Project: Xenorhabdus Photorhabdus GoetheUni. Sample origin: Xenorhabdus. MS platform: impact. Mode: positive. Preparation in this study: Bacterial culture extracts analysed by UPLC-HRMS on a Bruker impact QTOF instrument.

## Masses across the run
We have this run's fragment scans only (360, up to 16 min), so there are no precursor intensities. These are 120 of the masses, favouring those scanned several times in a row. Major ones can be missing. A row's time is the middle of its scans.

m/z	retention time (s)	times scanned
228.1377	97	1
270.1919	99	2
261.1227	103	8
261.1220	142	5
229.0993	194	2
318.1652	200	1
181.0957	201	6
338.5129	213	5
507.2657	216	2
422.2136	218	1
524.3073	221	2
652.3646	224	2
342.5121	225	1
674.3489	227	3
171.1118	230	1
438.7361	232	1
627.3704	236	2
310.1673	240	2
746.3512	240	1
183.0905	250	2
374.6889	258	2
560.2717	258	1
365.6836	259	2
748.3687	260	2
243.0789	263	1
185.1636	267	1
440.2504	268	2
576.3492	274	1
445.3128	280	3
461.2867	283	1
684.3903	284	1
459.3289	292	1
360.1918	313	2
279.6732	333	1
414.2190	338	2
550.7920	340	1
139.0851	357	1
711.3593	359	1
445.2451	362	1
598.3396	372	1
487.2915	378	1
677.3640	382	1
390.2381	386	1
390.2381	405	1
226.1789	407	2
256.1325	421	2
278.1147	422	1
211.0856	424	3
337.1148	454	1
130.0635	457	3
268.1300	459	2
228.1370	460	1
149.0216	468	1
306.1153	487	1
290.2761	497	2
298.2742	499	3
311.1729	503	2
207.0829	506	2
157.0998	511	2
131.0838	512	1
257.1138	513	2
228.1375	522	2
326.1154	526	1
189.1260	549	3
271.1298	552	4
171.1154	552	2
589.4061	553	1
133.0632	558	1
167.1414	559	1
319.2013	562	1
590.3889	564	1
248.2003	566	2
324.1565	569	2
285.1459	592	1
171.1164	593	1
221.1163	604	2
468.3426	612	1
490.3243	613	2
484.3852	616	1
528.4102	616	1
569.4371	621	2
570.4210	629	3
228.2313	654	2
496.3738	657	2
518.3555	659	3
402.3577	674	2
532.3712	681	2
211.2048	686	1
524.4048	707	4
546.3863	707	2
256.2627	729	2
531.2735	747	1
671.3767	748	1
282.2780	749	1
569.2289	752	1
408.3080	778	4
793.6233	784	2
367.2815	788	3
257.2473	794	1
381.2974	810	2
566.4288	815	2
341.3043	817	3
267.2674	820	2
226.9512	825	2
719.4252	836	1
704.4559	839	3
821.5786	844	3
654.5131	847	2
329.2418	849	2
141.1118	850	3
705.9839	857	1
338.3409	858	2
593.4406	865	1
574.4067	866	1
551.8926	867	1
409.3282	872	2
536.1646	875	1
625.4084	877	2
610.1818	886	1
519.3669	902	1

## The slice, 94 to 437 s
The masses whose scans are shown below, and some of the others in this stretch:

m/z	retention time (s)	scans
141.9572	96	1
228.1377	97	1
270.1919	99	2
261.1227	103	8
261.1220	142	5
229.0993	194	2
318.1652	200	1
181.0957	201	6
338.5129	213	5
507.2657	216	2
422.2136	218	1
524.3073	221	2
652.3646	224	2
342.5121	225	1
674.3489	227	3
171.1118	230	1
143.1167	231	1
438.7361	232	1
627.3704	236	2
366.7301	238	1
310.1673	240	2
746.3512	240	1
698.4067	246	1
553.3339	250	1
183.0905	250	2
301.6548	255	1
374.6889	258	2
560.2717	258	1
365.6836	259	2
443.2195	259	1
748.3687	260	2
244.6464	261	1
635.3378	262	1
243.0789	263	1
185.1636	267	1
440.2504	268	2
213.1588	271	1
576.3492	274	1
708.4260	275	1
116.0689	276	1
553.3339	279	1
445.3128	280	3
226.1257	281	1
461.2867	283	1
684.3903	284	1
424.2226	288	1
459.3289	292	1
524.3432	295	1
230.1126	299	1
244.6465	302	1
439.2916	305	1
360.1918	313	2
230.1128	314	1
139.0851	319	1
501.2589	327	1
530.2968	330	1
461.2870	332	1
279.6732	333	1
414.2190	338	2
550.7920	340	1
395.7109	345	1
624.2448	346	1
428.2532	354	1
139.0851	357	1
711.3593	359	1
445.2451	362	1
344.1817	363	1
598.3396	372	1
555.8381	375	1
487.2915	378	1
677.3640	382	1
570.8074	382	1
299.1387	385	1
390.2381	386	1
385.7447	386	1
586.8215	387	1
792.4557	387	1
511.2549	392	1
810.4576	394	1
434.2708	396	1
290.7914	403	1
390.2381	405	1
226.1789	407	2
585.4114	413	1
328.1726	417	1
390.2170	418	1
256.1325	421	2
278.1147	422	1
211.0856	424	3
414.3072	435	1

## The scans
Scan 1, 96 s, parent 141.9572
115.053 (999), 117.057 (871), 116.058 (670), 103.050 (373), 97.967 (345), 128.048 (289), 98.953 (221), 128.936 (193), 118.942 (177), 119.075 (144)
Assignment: Losses from the precursor: CO2 to 97.967. No formula scored well. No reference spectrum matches.

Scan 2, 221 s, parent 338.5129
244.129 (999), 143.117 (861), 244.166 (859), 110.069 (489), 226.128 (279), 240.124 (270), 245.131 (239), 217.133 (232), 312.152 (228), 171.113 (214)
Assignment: No formula scored well. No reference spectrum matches.

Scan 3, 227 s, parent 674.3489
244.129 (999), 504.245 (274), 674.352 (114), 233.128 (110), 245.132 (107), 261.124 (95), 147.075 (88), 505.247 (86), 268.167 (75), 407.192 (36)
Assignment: [M+H]+ of C32H47N7O9; a weak lead is CC(N)C(=O)NC(C(=O)N1CCCC1C(=O)NC(Cc1ccc(O)cc1)C(=O)N1CCCC1C(=O)NC(CCC(N)=O)C(=O)O)C(C)C or something close to it.
Assigned peaks:
- 147.075 C5H11N2O3+
- 261.124 C19H17O+
- 268.167 C18H22NO+
- 674.352 C32H48N7O9+ (precursor)

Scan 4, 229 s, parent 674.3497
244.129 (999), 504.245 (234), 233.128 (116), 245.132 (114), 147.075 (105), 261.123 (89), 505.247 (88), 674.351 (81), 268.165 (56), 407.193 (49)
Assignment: [M+H]+ of C32H47N7O9; a weak lead is CC(N)C(=O)NC(C(=O)N1CCCC1C(=O)NC(Cc1ccc(O)cc1)C(=O)N1CCCC1C(=O)NC(CCC(N)=O)C(=O)O)C(C)C or something close to it.
Assigned peaks:
- 147.075 C5H11N2O3+
- 674.351 C32H48N7O9+ (precursor)

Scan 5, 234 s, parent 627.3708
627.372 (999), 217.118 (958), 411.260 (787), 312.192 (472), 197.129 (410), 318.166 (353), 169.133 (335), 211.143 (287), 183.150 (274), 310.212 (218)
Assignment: [M+H]+ of C29H50N6O9; a weak lead is CCC(C)C(NC(=O)C1CCCN1C(=O)C(N)C(C)C)C(=O)NC(C(=O)N1CCCC1C(=O)NC(C(=O)O)C(C)O)C(C)O or something close to it.
Assigned peaks:
- 169.133 C9H17N2O+
- 211.143 C11H19N2O2+
- 312.192 C20H26NO2+
- 411.260 C20H35N4O5+
- 627.372 C29H51N6O9+ (precursor)
Candidates for C29H50N6O9 [M+H]+, with the chance of each:
- CCC(C)C(NC(=O)C1CCCN1C(=O)C(N)C(C)C)C(=O)NC(C(=O)N1CCCC1C(=O)NC(C(=O)O)C(C)O)C(C)O, p=0.38
- CC(C)CC(NC(=O)C1CCCN1C(=O)C(N)C(C)C)C(=O)NC(C(=O)N1CCCC1C(=O)NC(C(=O)O)C(C)O)C(C)O (in silico), p=0.04
- none of these, p=0.58

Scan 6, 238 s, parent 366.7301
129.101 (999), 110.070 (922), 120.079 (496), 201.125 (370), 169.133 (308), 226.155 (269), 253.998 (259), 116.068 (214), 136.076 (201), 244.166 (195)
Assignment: Low-mass fragments fit 116.068 C5H10NO2+. No formula scored well. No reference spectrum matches.

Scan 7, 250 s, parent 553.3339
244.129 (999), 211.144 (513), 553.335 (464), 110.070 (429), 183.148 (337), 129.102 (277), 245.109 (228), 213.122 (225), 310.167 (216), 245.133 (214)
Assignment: C26H45N6O7+; most likely C26H44N6O7 as [M+H]+. No structure assigned. A better scan would help confirm this.
Assigned peaks:
- 110.070 C5H8N3+
- 129.102 C6H13N2O+
- 183.148 C10H19N2O+
- 213.122 C10H17N2O3+
- 310.167 C10H24N5O6+
- 553.335 C26H45N6O7+ (precursor)
Candidates for C26H44N6O7 [M+H]+, with the chance of each:
- CC(C)CC(N)C(=O)N1CCCC1C(=O)NC(C(=O)N1CCCC1C(=O)NC(CCC(N)=O)C(=O)O)C(C)C, p=0.38
- CCC(C)C(N)C(=O)N1CCCC1C(=O)NC(C(=O)N1CCCC1C(=O)NC(CCC(N)=O)C(=O)O)C(C)C (in silico), p=0.05
- none of these, p=0.57

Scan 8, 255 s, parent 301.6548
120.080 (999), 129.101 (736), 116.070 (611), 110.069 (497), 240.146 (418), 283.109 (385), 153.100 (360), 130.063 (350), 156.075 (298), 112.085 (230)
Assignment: No formula scored well. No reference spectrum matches.

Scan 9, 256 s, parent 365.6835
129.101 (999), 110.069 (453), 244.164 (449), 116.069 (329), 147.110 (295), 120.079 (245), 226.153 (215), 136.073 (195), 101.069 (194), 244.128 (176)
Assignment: Low-mass fragments fit 116.069 C5H10NO2+, 101.069 C4H9N2O+. No formula scored well. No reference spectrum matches.

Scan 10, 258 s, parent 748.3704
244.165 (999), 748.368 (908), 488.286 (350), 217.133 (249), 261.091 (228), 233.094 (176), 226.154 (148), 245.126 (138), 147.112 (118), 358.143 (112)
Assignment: [M+H]+ of C35H53N7O9S; probably CSCCC(NC(=O)C(N)CCC(=O)O)C(=O)N1CCCC1C(=O)NC(Cc1ccccc1)C(=O)N1CCCC1C(=O)NC(CCCCN)C(=O)O or a near isomer.
Assigned peaks:
- 147.112 C6H15N2O2+
- 245.126 C14H17N2O2+
- 748.368 C35H54N7O9S+ (precursor)

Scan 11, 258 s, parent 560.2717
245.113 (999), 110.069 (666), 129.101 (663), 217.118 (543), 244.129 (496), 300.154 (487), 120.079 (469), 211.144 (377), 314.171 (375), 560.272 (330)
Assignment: Tentative composition C27H38N5O8+. A better scan would help confirm this.
Assigned peaks:
- 110.069 C5H8N3+
- 120.079 C8H10N+
- 129.101 C6H13N2O+
- 560.272 C27H38N5O8+ (precursor)
Candidates for C27H37N5O8 [M+H]+, with the chance of each:
- CC(N)C(=O)N1CCCC1C(=O)NC(Cc1ccccc1)C(=O)N1CCCC1C(=O)NC(CCC(=O)O)C(=O)O, p=0.41
- none of these, p=0.59

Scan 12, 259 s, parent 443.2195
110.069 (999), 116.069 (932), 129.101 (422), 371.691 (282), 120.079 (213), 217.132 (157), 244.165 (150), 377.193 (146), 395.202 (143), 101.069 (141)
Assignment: Low-mass fragments fit 116.069 C5H10NO2+, 101.069 C4H9N2O+. No formula scored well. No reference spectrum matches.

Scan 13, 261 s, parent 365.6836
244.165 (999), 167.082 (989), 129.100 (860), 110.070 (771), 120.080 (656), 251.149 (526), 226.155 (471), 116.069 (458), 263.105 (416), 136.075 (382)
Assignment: Low-mass fragments fit 116.069 C5H10NO2+. No formula scored well. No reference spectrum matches.

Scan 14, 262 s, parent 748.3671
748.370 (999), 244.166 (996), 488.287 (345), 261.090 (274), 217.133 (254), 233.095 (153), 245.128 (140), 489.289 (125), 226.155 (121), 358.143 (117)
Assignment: [M+H]+ of C35H53N7O9S; probably CSCCC(NC(=O)C(N)CCC(=O)O)C(=O)N1CCCC1C(=O)NC(Cc1ccccc1)C(=O)N1CCCC1C(=O)NC(CCCCN)C(=O)O or a near isomer.

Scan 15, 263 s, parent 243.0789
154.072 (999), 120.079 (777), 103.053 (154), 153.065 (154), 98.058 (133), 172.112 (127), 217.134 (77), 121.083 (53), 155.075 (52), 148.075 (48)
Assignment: Formula candidates: C10H15N2O3S+, score 0.40. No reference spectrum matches.

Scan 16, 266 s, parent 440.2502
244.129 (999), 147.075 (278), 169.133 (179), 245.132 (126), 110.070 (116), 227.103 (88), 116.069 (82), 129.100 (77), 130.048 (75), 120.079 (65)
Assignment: C20H34N5O6+; most likely C20H33N5O6 as [M+H]+. No structure assigned.
Assigned peaks:
- 110.070 C5H8N3+
- 116.069 C5H10NO2+
- 120.079 C8H10N+
- 129.100 C6H13N2O+
- 130.048 C5H8NO3+
- 147.075 C5H11N2O3+
- 169.133 C9H17N2O+
- 227.103 C15H15O2+
Candidates for C20H33N5O6 [M+H]+, with the chance of each:
- CC(C)C(NC(=O)C1CCCN1)C(=O)N1CCCC1C(=O)NC(CCC(N)=O)C(=O)O (in silico), p=0.24
- none of these, p=0.76

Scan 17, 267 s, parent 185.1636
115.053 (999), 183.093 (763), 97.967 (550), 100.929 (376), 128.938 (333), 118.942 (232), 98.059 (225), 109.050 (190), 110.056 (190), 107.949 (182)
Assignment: Tentative composition C10H21N2O+. A better scan would help confirm this. Some main peaks are unassigned, so the spectrum may be mixed.

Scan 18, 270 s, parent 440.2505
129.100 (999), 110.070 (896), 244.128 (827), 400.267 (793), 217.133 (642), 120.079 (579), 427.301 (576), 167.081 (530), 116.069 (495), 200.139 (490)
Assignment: C20H34N5O6+; most likely C20H33N5O6 as [M+H]+. No structure assigned. A better scan would help confirm this.
Assigned peaks:
- 110.070 C5H8N3+
- 116.069 C5H10NO2+
- 120.079 C8H10N+
- 129.100 C6H13N2O+
- 167.081 C8H11N2O2+
- 217.133 C13H17N2O+
Candidates for C20H33N5O6 [M+H]+, with the chance of each:
- CC(C)C(NC(=O)C1CCCN1)C(=O)N1CCCC1C(=O)NC(CCC(N)=O)C(=O)O (in silico), p=0.21
- none of these, p=0.79

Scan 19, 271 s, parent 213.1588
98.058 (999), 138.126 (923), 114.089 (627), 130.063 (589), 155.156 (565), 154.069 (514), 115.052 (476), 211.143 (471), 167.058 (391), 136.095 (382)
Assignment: Tentative composition C11H21N2O2+. A better scan would help confirm this.

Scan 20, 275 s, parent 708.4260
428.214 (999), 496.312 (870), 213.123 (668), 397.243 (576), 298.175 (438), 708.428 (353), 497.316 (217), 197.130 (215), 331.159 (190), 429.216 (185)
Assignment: [M+H]+ of C34H57N7O9; a weak lead is CC(C)C(NC(=O)C(NC(=O)C1CCCN1C(=O)C(N)C(C)O)C(C)C)C(=O)NC(C(=O)N1CCCC1C(=O)N1CCCC1C(=O)O)C(C)C or something close to it.
Assigned peaks:
- 197.130 C15H17+
- 708.428 C34H58N7O9+ (precursor)

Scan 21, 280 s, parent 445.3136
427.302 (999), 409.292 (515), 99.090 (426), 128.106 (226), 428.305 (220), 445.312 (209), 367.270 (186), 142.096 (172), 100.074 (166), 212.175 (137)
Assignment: Tentative composition C20H41N6O5+. Another ion of the same compound would help confirm this.
Assigned peaks:
- 99.090 C5H11N2+
- 100.074 C5H10NO+
- 128.106 C7H14NO+
- 142.096 C6H12N3O+
- 367.270 C19H35N4O3+
- 409.292 C20H37N6O3+
- 427.302 C20H39N6O4+
- 445.312 C20H41N6O5+ (precursor)

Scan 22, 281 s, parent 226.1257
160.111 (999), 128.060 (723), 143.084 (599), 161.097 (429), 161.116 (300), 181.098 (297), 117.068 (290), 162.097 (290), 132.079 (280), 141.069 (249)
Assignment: Formula candidates: C12H20NOS+, score 0.46. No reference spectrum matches.

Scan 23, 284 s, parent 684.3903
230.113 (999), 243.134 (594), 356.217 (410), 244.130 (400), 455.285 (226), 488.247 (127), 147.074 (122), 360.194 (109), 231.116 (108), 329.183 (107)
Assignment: C31H54N7O10+; most likely C31H53N7O10 as [M+H]+. No structure assigned.
Assigned peaks:
- 147.074 C5H11N2O3+
- 329.183 C19H25N2O3+

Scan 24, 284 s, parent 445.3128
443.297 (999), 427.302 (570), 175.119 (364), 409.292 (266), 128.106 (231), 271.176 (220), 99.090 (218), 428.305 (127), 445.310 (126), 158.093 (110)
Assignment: Tentative composition C20H41N6O5+. Another ion of the same compound would help confirm this.
Assigned peaks:
- 99.090 C5H11N2+
- 128.106 C7H14NO+
- 409.292 C20H37N6O3+
- 427.302 C20H39N6O4+
- 445.310 C20H41N6O5+ (precursor)

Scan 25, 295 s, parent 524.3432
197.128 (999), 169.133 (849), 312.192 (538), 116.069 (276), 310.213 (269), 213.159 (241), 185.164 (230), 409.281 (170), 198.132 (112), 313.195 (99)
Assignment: C26H46N5O6+; most likely C26H45N5O6 as [M+H]+. No structure assigned.
Assigned peaks:
- 116.069 C5H10NO2+
- 169.133 C9H17N2O+
- 185.164 C10H21N2O+
- 197.128 C10H17N2O2+
- 310.213 C16H28N3O3+
- 312.192 C15H26N3O4+
Candidates for C26H45N5O6 [M+H]+, with the chance of each:
- CC(C)CC(NC(=O)C(N)C(C)C)C(=O)N1CCCC1C(=O)NC(C(=O)N1CCCC1C(=O)O)C(C)C, p=0.45
- CCC(C)C(NC(=O)C(N)C(C)C)C(=O)N1CCCC1C(=O)NC(C(=O)N1CCCC1C(=O)O)C(C)C (in silico), p=0.05
- none of these, p=0.50

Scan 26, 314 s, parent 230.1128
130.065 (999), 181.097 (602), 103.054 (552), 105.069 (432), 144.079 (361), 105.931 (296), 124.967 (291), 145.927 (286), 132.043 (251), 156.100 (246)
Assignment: Low-mass fragments fit 105.069 C8H9+. Formula candidates: C9H16N3O4+, score 0.14. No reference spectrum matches.

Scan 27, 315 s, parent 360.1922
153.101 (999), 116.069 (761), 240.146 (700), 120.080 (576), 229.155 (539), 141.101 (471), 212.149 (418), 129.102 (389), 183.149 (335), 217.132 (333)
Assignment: Tentative composition C19H26N3O4+. A better scan would help confirm this.
Assigned peaks:
- 116.069 C5H10NO2+
- 120.080 C8H10N+
- 129.102 C6H13N2O+
- 141.101 C7H13N2O+
- 153.101 C8H13N2O+
- 183.149 C10H19N2O+
- 217.132 C13H17N2O+
- 240.146 C15H18N3+
Candidates for C19H25N3O4 [M+H]+, with the chance of each:
- Pro-Pro-Phe, O=C(O)C(Cc1ccccc1)NC(=O)C1CCCN1C(=O)C1CCCN1, p=0.25
- Pro-Phe-Pro, O=C(NC(Cc1ccccc1)C(=O)N1CCCC1C(=O)O)C1CCCN1, p=0.06
- Phe-Pro-Pro, NC(Cc1ccccc1)C(=O)N1CCCC1C(=O)N1CCCC1C(=O)O, p=0.04
- none of these, p=0.65

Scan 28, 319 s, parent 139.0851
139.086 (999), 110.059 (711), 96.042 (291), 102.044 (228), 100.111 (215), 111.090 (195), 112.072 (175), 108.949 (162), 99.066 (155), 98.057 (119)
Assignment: Losses from the precursor: CO to 111.090. No formula scored well. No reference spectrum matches.

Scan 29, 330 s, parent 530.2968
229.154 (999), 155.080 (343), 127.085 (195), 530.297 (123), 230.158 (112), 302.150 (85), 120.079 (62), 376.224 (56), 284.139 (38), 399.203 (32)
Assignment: C27H40N5O6+; most likely C27H39N5O6 as [M+H]+. No structure assigned. Likely class: Polypeptides.
Assigned peaks:
- 120.079 C8H10N+
- 127.085 C6H11N2O+
- 155.080 C7H11N2O2+
- 302.150 C16H20N3O3+
- 530.297 C27H40N5O6+ (precursor)
Candidates for C27H39N5O6 [M+H]+, with the chance of each:
- CCC(C)C(NC(=O)C1CCCN1C(=O)C(Cc1ccccc1)NC(=O)C1CCCN1C(=O)CN)C(=O)O, p=0.49
- CC(C)CC(NC(=O)C1CCCN1C(=O)C(Cc1ccccc1)NC(=O)C1CCCN1C(=O)CN)C(=O)O, p=0.21
- none of these, p=0.30

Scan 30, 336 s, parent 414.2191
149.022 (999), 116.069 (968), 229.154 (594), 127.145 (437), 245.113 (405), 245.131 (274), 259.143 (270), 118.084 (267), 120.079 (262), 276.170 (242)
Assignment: Low-mass fragments fit 127.145 C9H19+, 118.084 C5H12NO2+, 116.069 C5H10NO2+. Formula candidates: C23H32N3O2S+, score 0.20. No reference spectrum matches.

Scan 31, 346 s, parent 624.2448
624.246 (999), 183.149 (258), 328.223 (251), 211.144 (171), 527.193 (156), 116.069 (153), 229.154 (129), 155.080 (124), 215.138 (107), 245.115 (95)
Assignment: C29H39N5NaO7S+; most likely C29H39N5O7S as [M+Na]+. No structure assigned. Likely class: Polypeptides. Another ion of the same compound would help confirm this.
Assigned peaks:
- 116.069 C5H10NO2+
- 183.149 C10H19N2O+
- 624.246 C29H39N5NaO7S+ (precursor)

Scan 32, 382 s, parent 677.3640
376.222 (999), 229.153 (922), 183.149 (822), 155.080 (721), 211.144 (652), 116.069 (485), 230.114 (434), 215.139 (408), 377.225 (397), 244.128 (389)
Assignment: C36H49N6O7+; most likely C36H48N6O7 as [M+H]+. No structure assigned.
Assigned peaks:
- 116.069 C5H10NO2+
- 155.080 C7H11N2O2+
- 183.149 C10H19N2O+
- 229.153 C11H21N2O3+
- 244.128 C10H18N3O4+
Candidates for C36H48N6O7 [M+H]+, with the chance of each:
- CC(C)CC(NC(=O)C1CCCN1C(=O)C(Cc1ccccc1)NC(=O)C1CCCN1C(=O)CN)C(=O)NC(Cc1ccccc1)C(=O)O (in silico), p=0.07
- CCC(C)C(NC(=O)C1CCCN1C(=O)C(Cc1ccccc1)NC(=O)C1CCCN1C(=O)CN)C(=O)NC(Cc1ccccc1)C(=O)O (in silico), p=0.04
- none of these, p=0.89

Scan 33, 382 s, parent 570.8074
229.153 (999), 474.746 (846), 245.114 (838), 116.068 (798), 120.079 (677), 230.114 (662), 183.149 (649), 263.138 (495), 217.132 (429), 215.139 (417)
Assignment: Low-mass fragments fit 116.068 C5H10NO2+. No formula scored well. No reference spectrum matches.

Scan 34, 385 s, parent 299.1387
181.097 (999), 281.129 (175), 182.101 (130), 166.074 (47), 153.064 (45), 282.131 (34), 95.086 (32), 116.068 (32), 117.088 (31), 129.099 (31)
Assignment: C17H19N2O3+; most likely C17H18N2O3 as [M+H]+. No structure assigned.
Assigned peaks:
- 153.064 C7H9N2O2+
- 181.097 C9H13N2O2+
- 281.129 C17H17N2O2+

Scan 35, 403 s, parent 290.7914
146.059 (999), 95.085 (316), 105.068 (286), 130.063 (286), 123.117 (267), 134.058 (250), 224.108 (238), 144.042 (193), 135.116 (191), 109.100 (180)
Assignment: No formula scored well. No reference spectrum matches.

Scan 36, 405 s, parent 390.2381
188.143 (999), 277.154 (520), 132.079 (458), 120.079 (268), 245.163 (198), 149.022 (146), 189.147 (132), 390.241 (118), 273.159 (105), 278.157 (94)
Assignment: Tentative composition C21H32N3O4+.
Assigned peaks:
- 120.079 C8H10N+
- 132.079 C9H10N+
- 149.022 C8H5O3+
- 188.143 C13H18N+
- 245.163 C15H21N2O+
- 273.159 C16H21N2O2+

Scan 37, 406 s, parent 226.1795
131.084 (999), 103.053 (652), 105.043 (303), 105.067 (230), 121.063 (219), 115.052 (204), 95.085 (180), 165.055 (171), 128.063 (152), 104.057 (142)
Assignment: Tentative composition C13H24NO2+.
Assigned peaks:
- 95.085 C7H11+
- 103.053 C8H7+
- 105.067 C8H9+
- 115.052 C9H7+
- 121.063 C8H9O+
- 131.084 C10H11+

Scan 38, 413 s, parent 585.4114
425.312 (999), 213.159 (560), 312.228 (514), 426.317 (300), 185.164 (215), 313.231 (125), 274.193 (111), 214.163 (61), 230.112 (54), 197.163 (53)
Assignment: C32H53N6O4+; most likely C32H52N6O4 as [M+H]+. No structure assigned.
Assigned peaks:
- 185.164 C10H21N2O+
- 197.163 C11H21N2O+
- 213.159 C11H21N2O2+
- 230.112 C9H16N3O4+
Candidates for C32H52N6O4 [M+H]+, with the chance of each:
- Rhabdopeptide 7, CNC(C(=O)NC(C(=O)NC(C(=O)N(C)C(C(=O)NCCc1c[nH]c2ccccc12)C(C)C)C(C)C)C(C)C)C(C)C, p=0.13
- none of these, p=0.87

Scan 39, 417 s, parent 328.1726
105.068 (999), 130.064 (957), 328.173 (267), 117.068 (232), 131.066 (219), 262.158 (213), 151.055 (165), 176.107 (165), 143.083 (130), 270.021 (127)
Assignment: Formula candidates: C20H26NOS+, score 0.19. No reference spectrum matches.

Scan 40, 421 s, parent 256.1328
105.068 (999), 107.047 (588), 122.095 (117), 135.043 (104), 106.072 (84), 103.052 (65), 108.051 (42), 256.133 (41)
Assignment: Tentatively 2-(2-hydroxyphenyl)-N-(2-phenylethyl)acetamide, O=C(Cc1ccccc1O)NCCc1ccccc1 (C16H17NO2, [M+H]+).
Assigned peaks:
- 103.052 C8H7+
- 105.068 C8H9+
- 107.047 C7H7O+
- 122.095 C8H12N+
- 135.043 C8H7O2+
- 256.133 C16H18NO2+ (precursor)
Candidates for C16H17NO2 [M+H]+, with the chance of each:
- 2-(2-hydroxyphenyl)-N-(2-phenylethyl)acetamide, O=C(Cc1ccccc1O)NCCc1ccccc1, p=0.68
- none of these, p=0.32

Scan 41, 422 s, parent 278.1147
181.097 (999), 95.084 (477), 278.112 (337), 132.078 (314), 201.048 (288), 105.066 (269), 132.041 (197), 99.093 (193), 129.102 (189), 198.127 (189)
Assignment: Appears at about the same time as scan 40, and the two masses fit one molecule, C16H17NO2, as [M+H]+ there and [M+Na]+ here. Tentatively 2-(2-hydroxyphenyl)-N-(2-phenylethyl)acetamide, O=C(Cc1ccccc1O)NCCc1ccccc1 (C16H17NO2, [M+Na]+). Another ion of the same compound would help confirm this.
Assigned peaks:
- 132.041 C6H7NNaO+
- 198.127 C14H16N+
- 278.112 C16H17NNaO2+ (precursor)

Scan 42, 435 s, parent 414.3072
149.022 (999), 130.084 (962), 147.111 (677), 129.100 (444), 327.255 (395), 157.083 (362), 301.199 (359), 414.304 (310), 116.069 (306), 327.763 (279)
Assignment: Low-mass fragments fit 116.069 C5H10NO2+. No formula scored well. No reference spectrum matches.

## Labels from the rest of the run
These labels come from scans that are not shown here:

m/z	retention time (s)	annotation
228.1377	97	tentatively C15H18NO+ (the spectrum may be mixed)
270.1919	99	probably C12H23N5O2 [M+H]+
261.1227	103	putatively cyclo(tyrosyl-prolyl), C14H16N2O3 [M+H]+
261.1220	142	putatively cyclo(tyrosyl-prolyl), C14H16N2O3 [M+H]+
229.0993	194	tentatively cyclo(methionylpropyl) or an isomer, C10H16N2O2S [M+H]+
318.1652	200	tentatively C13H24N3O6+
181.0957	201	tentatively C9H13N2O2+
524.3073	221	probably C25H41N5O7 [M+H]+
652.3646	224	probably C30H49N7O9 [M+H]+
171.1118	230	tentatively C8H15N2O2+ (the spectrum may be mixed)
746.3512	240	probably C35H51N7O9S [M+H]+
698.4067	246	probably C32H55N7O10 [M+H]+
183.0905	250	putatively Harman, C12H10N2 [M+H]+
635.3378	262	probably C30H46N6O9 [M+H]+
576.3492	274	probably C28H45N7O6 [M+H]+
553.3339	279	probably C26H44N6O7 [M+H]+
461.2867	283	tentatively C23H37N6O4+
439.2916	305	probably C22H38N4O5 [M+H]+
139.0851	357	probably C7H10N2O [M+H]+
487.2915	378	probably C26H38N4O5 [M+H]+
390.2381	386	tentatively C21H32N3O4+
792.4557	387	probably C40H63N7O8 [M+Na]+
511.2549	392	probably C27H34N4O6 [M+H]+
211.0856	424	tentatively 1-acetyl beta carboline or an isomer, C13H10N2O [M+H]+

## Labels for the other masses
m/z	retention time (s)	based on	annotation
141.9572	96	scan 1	no label
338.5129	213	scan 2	no label
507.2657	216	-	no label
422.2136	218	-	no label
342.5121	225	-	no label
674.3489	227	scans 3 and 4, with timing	tentatively CC(N)C(=O)NC(C(=O)N1CCCC1C(=O)NC(Cc1ccc(O)cc1)C(=O)N1CCCC1C(=O)NC(CCC(N)=O)C(=O)O)C(C)C or an isomer, C32H47N7O9 [M+H]+, though it may just be [M+Na]+ of the molecule that gives 652.3646 (C30H49N7O9)
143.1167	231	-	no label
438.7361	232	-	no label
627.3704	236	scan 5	tentatively CCC(C)C(NC(=O)C1CCCN1C(=O)C(N)C(C)C)C(=O)NC(C(=O)N1CCCC1C(=O)NC(C(=O)O)C(C)O)C(C)O or an isomer, C29H50N6O9 [M+H]+
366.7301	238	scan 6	no label
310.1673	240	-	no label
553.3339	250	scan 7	probably C26H44N6O7 [M+H]+
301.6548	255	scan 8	no label
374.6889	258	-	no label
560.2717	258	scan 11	tentatively C27H38N5O8+
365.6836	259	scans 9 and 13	no label
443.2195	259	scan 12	no label
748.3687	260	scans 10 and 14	likely CSCCC(NC(=O)C(N)CCC(=O)O)C(=O)N1CCCC1C(=O)NC(Cc1ccccc1)C(=O)N1CCCC1C(=O)NC(CCCCN)C(=O)O or an isomer, C35H53N7O9S [M+H]+
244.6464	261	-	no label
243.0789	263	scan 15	no label
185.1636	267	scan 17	tentatively C10H21N2O+ (the spectrum may be mixed)
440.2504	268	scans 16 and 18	probably C20H33N5O6 [M+H]+
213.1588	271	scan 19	tentatively C11H21N2O2+
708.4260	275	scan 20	tentatively CC(C)C(NC(=O)C(NC(=O)C1CCCN1C(=O)C(N)C(C)O)C(C)C)C(=O)NC(C(=O)N1CCCC1C(=O)N1CCCC1C(=O)O)C(C)C or an isomer, C34H57N7O9 [M+H]+
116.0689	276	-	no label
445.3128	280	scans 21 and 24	tentatively C20H41N6O5+
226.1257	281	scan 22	no label
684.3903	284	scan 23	probably C31H53N7O10 [M+H]+
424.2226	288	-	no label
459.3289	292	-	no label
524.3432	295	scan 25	probably C26H45N5O6 [M+H]+
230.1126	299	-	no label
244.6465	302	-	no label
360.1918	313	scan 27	tentatively C19H26N3O4+
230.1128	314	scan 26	no label
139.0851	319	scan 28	no label
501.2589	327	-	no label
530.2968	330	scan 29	probably C27H39N5O6 [M+H]+
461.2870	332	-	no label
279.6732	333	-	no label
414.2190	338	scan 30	no label
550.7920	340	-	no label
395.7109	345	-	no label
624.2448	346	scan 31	probably C29H39N5O7S [M+Na]+
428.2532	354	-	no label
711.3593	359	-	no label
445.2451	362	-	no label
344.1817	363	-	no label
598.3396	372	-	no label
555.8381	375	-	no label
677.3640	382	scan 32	probably C36H48N6O7 [M+H]+
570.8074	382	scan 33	no label
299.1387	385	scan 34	probably C17H18N2O3 [M+H]+
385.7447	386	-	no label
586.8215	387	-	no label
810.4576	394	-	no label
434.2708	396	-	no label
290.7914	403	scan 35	no label
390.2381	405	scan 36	tentatively C21H32N3O4+
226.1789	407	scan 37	tentatively C13H24NO2+
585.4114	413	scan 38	probably C32H52N6O4 [M+H]+
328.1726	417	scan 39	no label
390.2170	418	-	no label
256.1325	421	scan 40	tentatively 2-(2-hydroxyphenyl)-N-(2-phenylethyl)acetamide, C16H17NO2 [M+H]+
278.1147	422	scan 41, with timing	probably [M+Na]+ of the molecule that gives 256.1325 (C16H17NO2)
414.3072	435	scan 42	no label

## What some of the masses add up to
- At 421 s, 2 masses probably come from one molecule, tentatively 2-(2-hydroxyphenyl)-N-(2-phenylethyl)acetamide (C16H17NO2): 256.1325 [M+H]+ and 278.1147 [M+Na]+.